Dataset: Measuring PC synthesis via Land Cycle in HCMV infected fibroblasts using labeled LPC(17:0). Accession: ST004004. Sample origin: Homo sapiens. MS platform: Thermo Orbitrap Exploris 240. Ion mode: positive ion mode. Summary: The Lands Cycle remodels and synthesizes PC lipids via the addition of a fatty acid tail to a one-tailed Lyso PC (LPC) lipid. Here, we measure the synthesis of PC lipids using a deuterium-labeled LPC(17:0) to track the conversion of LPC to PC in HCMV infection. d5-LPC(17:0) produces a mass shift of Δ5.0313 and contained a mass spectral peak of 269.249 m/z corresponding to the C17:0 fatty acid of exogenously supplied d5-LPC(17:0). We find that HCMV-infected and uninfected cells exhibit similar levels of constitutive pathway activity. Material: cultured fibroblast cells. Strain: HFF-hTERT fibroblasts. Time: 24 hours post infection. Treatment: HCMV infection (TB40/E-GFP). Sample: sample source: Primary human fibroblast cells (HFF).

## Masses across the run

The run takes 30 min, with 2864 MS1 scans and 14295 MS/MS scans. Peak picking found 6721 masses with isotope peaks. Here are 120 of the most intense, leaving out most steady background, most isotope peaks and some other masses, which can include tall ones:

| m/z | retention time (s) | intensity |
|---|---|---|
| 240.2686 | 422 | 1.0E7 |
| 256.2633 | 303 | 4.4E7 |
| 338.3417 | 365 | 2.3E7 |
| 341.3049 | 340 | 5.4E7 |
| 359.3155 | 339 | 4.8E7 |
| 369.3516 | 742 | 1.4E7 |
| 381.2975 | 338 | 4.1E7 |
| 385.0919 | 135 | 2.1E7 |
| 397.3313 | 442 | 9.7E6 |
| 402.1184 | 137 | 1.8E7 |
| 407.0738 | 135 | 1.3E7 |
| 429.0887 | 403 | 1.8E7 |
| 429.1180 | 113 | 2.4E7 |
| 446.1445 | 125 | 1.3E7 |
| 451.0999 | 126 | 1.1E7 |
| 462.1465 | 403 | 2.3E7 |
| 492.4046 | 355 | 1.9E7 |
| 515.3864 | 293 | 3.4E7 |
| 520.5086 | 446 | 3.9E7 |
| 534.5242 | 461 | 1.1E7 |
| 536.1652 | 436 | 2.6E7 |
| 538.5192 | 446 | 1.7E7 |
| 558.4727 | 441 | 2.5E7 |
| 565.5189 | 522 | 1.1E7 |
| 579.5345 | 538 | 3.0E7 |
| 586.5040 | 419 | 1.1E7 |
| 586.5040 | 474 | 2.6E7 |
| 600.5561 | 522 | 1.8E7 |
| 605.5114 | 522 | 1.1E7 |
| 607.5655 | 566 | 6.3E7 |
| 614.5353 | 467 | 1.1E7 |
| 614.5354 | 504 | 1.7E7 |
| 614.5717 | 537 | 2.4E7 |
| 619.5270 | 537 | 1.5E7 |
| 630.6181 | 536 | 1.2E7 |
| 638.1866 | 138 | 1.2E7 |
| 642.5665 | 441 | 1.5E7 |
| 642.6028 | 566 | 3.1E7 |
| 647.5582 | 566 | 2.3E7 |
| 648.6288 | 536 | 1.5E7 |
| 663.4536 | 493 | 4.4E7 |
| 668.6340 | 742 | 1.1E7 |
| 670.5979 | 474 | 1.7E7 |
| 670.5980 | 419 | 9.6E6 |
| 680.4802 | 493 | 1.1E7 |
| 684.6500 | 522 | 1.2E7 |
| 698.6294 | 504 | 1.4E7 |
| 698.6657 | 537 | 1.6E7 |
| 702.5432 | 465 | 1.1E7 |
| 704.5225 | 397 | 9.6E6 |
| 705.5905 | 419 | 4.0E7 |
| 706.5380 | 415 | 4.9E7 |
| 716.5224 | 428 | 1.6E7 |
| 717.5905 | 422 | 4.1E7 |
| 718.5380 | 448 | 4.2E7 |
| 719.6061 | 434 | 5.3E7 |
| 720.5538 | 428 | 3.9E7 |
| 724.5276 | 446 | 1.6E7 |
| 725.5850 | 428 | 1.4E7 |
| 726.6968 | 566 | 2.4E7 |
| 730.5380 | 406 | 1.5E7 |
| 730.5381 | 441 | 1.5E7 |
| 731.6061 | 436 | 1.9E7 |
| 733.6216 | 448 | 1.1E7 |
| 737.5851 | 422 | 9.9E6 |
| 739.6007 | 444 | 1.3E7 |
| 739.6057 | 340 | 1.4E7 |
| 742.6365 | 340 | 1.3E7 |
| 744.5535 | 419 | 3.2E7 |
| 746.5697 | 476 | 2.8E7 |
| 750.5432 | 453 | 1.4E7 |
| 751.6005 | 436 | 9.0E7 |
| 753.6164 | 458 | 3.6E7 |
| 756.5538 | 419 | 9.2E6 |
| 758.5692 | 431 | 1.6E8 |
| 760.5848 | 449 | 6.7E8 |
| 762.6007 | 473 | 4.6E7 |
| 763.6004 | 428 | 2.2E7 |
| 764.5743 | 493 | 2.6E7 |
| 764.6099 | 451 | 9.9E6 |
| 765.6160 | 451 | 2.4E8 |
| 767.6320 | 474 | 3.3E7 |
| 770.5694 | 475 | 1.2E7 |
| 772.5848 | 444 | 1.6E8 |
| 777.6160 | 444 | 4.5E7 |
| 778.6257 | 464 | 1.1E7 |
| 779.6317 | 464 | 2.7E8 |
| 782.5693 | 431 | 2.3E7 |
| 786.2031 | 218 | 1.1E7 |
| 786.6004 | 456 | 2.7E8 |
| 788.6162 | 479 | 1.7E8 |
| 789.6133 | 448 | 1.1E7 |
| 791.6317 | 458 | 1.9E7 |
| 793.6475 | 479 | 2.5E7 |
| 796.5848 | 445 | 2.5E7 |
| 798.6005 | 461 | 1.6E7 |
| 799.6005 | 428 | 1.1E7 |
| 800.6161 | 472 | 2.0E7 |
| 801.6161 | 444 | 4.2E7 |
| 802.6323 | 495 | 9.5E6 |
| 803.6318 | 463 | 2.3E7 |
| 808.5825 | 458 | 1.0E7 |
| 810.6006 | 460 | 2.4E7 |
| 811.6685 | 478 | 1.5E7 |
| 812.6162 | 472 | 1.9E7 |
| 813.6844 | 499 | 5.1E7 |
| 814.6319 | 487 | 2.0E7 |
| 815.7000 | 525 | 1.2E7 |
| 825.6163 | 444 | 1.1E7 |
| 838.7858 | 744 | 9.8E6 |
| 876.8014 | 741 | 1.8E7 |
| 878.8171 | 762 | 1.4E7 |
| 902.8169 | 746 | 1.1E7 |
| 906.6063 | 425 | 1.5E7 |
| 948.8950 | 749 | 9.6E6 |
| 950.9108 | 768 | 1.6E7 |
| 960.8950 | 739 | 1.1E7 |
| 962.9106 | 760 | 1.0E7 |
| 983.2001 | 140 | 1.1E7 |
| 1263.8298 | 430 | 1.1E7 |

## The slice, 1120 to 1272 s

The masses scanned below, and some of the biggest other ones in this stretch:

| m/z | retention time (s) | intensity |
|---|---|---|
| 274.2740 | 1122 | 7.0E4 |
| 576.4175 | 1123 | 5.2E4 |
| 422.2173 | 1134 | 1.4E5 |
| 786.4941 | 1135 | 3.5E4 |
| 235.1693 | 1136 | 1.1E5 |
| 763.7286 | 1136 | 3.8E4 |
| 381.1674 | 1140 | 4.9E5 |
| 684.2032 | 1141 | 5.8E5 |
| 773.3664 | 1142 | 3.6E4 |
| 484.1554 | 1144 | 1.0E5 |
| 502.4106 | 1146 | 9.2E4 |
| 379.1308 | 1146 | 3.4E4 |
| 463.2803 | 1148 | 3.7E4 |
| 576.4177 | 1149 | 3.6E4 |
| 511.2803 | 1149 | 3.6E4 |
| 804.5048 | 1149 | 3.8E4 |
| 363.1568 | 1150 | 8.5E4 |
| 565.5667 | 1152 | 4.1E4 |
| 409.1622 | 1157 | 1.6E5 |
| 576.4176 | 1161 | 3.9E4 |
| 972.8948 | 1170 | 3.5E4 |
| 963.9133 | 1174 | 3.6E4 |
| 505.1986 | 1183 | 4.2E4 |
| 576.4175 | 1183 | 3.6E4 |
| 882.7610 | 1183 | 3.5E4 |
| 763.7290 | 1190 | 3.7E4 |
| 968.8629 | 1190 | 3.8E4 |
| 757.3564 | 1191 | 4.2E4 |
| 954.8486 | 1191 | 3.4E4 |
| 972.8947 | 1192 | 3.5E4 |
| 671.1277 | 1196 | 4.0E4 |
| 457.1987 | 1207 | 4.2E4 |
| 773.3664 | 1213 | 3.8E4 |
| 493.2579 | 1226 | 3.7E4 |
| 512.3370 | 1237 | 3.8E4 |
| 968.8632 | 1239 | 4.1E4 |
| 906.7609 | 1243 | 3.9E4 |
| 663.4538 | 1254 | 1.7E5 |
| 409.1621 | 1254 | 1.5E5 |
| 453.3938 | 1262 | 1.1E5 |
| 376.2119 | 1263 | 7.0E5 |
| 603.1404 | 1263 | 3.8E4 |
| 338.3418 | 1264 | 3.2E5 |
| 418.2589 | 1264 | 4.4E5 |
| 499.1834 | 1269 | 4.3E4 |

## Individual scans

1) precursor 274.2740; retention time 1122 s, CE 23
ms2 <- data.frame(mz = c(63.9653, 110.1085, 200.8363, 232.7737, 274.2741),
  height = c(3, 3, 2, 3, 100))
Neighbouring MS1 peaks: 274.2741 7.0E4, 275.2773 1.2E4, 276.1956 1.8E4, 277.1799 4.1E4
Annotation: Tentative composition C16H36NO2+.

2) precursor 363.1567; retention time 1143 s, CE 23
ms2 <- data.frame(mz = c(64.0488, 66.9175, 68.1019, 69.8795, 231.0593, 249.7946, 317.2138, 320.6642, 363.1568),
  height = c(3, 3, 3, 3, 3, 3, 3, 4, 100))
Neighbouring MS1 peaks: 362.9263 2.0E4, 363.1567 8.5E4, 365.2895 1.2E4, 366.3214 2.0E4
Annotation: Tentative composition C21H24NaO4+. This ion alone may not settle the call.

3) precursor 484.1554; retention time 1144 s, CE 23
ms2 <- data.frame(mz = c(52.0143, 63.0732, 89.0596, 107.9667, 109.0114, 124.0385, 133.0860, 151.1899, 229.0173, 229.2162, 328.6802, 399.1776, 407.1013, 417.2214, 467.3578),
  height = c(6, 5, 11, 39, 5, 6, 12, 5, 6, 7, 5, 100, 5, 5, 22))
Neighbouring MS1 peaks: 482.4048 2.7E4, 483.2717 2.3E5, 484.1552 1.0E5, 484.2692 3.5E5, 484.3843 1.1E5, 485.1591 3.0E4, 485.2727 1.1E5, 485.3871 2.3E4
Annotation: Unknown. The spectrum may be mixed.

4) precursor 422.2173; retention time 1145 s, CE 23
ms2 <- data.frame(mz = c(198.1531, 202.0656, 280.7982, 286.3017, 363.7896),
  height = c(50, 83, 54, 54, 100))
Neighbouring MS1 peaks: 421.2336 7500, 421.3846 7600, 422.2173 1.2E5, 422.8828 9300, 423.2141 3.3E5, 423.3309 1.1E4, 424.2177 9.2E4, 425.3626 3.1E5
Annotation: Tentative composition C22H32NO7+. A better scan would help confirm this. Some main peaks are unassigned, so the spectrum may be mixed.

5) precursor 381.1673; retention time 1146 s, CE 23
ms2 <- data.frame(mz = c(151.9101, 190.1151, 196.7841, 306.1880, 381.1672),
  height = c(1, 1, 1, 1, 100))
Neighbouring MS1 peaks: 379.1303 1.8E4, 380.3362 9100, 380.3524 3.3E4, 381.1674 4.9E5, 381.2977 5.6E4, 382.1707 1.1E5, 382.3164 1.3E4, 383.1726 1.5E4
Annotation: Tentative composition C21H26NaO5+. This ion alone may not settle the call.

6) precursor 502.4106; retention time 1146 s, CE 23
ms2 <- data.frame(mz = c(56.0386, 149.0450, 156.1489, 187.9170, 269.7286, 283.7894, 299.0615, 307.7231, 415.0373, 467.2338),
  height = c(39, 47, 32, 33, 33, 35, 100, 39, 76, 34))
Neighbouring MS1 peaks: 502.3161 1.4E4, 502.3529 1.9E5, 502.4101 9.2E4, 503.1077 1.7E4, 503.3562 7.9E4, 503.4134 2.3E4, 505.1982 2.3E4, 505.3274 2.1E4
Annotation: Likely siloxane background ion. A better scan would help confirm this. (p = 0.93) The spectrum may be mixed.

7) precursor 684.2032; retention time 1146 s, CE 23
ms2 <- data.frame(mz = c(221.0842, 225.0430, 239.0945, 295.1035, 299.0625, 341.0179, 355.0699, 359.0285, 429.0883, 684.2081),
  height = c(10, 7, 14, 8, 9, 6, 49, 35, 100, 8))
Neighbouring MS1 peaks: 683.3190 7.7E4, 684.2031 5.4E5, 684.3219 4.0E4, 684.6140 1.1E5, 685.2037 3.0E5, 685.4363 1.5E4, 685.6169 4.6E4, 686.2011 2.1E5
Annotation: Likely siloxane background ion. (p = 0.95)

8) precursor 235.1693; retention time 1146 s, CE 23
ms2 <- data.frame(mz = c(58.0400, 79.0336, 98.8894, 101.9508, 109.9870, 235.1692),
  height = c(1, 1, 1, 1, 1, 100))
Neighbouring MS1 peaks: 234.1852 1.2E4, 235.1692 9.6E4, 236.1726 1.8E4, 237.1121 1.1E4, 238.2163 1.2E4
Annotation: Tentative composition C15H23O2+. A better scan would help confirm this.

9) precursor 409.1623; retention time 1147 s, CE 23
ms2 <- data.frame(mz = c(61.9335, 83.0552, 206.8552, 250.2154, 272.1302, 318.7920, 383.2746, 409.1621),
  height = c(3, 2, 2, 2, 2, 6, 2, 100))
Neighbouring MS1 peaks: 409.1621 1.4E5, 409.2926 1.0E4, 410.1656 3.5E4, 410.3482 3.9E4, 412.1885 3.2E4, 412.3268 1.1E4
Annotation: Tentative composition C22H26NaO6+. This ion alone may not settle the call.

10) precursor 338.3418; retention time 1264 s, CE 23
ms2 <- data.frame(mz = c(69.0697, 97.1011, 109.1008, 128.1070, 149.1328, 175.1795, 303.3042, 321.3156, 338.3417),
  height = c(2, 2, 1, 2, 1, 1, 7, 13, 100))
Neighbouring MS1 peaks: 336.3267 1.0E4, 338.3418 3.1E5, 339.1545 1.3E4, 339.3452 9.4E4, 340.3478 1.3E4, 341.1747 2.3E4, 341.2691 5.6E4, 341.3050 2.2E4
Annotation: A weak lead: FA 22:1 amide, C22H43NO, [M+H]+. (p = 0.69).
Peak assignments:
338.3417 precursor
321.3156 C22H41O+ loss of NH3
303.3042 C22H39+ loss of H2O + NH3
149.1328 C11H17+
128.1070 C7H14NO+
109.1008 C8H13+
97.1011 C7H13+
69.0697 C5H9+

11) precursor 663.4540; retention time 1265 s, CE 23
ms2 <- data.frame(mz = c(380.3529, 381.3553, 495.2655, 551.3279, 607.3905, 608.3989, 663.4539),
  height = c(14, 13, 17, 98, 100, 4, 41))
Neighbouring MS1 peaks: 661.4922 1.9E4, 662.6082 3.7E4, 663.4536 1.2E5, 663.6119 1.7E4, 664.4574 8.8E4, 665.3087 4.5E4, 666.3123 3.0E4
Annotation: [M+H]+ of C42H63O4P, probably Tris(2,4-di-tert-butylphenyl)phosphate, CC(C)(C)c1ccc(OP(=O)(Oc2ccc(C(C)(C)C)cc2C(C)(C)C)Oc2ccc(C(C)(C)C)cc2C(C)(C)C)c(C(C)(C)C)c1. (p = 0.78). Class: Organic phosphoric acids and derivatives.
Chance of each structure for C42H63O4P [M+H]+:
78% Tris(2,4-di-tert-butylphenyl)phosphate, CC(C)(C)c1ccc(OP(=O)(Oc2ccc(C(C)(C)C)cc2C(C)(C)C)Oc2ccc(C(C)(C)C)cc2C(C)(C)C)c(C(C)(C)C)c1
22% none of these
Peak assignments:
663.4539 precursor
607.3905 C38H56O4P+ loss of C4H8
551.3279 C34H48O4P+ loss of C8H16
495.2655 C30H40O4P+ loss of C12H24

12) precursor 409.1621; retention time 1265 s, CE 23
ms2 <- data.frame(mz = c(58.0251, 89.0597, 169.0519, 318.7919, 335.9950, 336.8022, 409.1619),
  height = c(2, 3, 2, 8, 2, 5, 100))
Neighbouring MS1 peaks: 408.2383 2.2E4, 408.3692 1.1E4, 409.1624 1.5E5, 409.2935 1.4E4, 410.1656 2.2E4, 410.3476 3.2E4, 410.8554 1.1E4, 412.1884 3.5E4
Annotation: Tentative composition C22H26NaO6+. This ion alone may not settle the call.

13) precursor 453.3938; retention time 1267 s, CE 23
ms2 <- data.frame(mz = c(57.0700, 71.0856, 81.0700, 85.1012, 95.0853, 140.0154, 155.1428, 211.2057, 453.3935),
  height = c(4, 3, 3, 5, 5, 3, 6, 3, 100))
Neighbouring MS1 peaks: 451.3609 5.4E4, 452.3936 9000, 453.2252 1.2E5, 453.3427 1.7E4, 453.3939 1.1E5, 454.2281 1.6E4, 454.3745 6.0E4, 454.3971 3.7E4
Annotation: Tentative composition C28H53O4+. (p = 0.84) The spectrum may be mixed.
Chance of each structure for C28H52O4 [M+H]+:
11% 2,3-bis(5-methylundecyl)but-2-enedioic acid, CCCCCCC(C)CCCCC(C(=O)O)=C(CCCCC(C)CCCCCC)C(=O)O
89% none of these
Peak assignments:
453.3935 precursor
211.2057 C14H27O+
155.1428 C10H19O+
95.0853 C7H11+
85.1012 C6H13+
81.0700 C6H9+
71.0856 C5H11+
57.0700 C4H9+

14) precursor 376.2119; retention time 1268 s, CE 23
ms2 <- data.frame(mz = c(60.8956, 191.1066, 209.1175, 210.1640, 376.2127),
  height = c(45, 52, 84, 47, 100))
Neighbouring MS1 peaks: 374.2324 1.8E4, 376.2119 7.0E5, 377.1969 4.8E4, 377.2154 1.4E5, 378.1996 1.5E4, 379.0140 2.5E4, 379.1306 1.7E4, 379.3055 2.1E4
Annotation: Tentative composition C21H30NO5+. (p = 0.82). Class: Benzene and substituted derivatives.
Peak assignments:
376.2127 precursor
209.1175 C12H17O3+ loss of C9H13NO2
191.1066 C12H15O2+ loss of C9H15NO3

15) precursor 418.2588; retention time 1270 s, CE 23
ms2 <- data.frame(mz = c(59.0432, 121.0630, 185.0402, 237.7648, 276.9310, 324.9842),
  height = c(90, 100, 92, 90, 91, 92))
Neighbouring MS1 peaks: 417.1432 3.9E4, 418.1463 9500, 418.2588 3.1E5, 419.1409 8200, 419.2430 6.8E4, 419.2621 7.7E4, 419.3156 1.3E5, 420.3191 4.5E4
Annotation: Tentative composition C24H36NO5+. This ion alone may not settle the call.

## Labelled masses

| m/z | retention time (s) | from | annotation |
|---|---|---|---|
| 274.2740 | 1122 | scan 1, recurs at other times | tentatively C16H36NO2+ (perhaps background, or a peak's tail) |
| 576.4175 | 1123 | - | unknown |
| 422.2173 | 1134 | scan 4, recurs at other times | tentatively C22H32NO7+ (the spectrum may be mixed) (perhaps background, or a peak's tail) |
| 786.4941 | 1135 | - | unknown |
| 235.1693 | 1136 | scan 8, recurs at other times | tentatively C15H23O2+ (perhaps background, or a peak's tail) |
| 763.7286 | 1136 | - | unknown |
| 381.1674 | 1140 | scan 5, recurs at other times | tentatively C21H26NaO5+ (perhaps background, or a peak's tail) |
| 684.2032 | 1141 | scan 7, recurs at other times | probably a siloxane background ion (perhaps background, or a peak's tail) |
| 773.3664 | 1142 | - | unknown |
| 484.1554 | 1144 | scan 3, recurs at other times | unknown (perhaps background, or a peak's tail) |
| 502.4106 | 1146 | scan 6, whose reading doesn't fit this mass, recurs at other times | unknown (perhaps background, or a peak's tail) |
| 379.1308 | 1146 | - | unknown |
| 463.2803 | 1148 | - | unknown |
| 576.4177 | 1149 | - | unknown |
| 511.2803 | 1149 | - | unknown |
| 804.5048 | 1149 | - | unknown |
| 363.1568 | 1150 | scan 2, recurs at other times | tentatively C21H24NaO4+ (perhaps background, or a peak's tail) |
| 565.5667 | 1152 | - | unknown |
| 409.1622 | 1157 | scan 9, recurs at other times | tentatively C22H26NaO6+ (perhaps background, or a peak's tail) |
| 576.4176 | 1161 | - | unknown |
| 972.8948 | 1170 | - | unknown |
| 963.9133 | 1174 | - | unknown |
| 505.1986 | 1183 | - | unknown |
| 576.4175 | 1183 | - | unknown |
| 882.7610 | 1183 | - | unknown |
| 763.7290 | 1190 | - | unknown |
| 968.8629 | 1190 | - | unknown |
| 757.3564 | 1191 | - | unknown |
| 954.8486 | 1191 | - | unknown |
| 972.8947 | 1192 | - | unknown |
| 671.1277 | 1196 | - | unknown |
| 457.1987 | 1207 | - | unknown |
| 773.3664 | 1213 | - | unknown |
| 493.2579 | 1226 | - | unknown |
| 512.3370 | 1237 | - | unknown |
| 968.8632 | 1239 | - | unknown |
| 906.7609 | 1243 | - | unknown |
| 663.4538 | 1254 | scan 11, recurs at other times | likely Tris(2,4-di-tert-butylphenyl)phosphate, C42H63O4P [M+H]+, usually a lab contaminant (perhaps background, or a peak's tail) |
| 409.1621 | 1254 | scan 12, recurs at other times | tentatively C22H26NaO6+ (perhaps background, or a peak's tail) |
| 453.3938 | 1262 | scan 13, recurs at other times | tentatively C28H53O4+ (the spectrum may be mixed) (perhaps background, or a peak's tail) |
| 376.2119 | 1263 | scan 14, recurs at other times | tentatively C21H30NO5+ (perhaps background, or a peak's tail) |
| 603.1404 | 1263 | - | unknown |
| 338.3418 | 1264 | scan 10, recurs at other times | tentatively FA 22:1 amide, C22H43NO [M+H]+, usually a lab contaminant (perhaps background, or a peak's tail) |
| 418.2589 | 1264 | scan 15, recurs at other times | tentatively C24H36NO5+ (perhaps background, or a peak's tail) |
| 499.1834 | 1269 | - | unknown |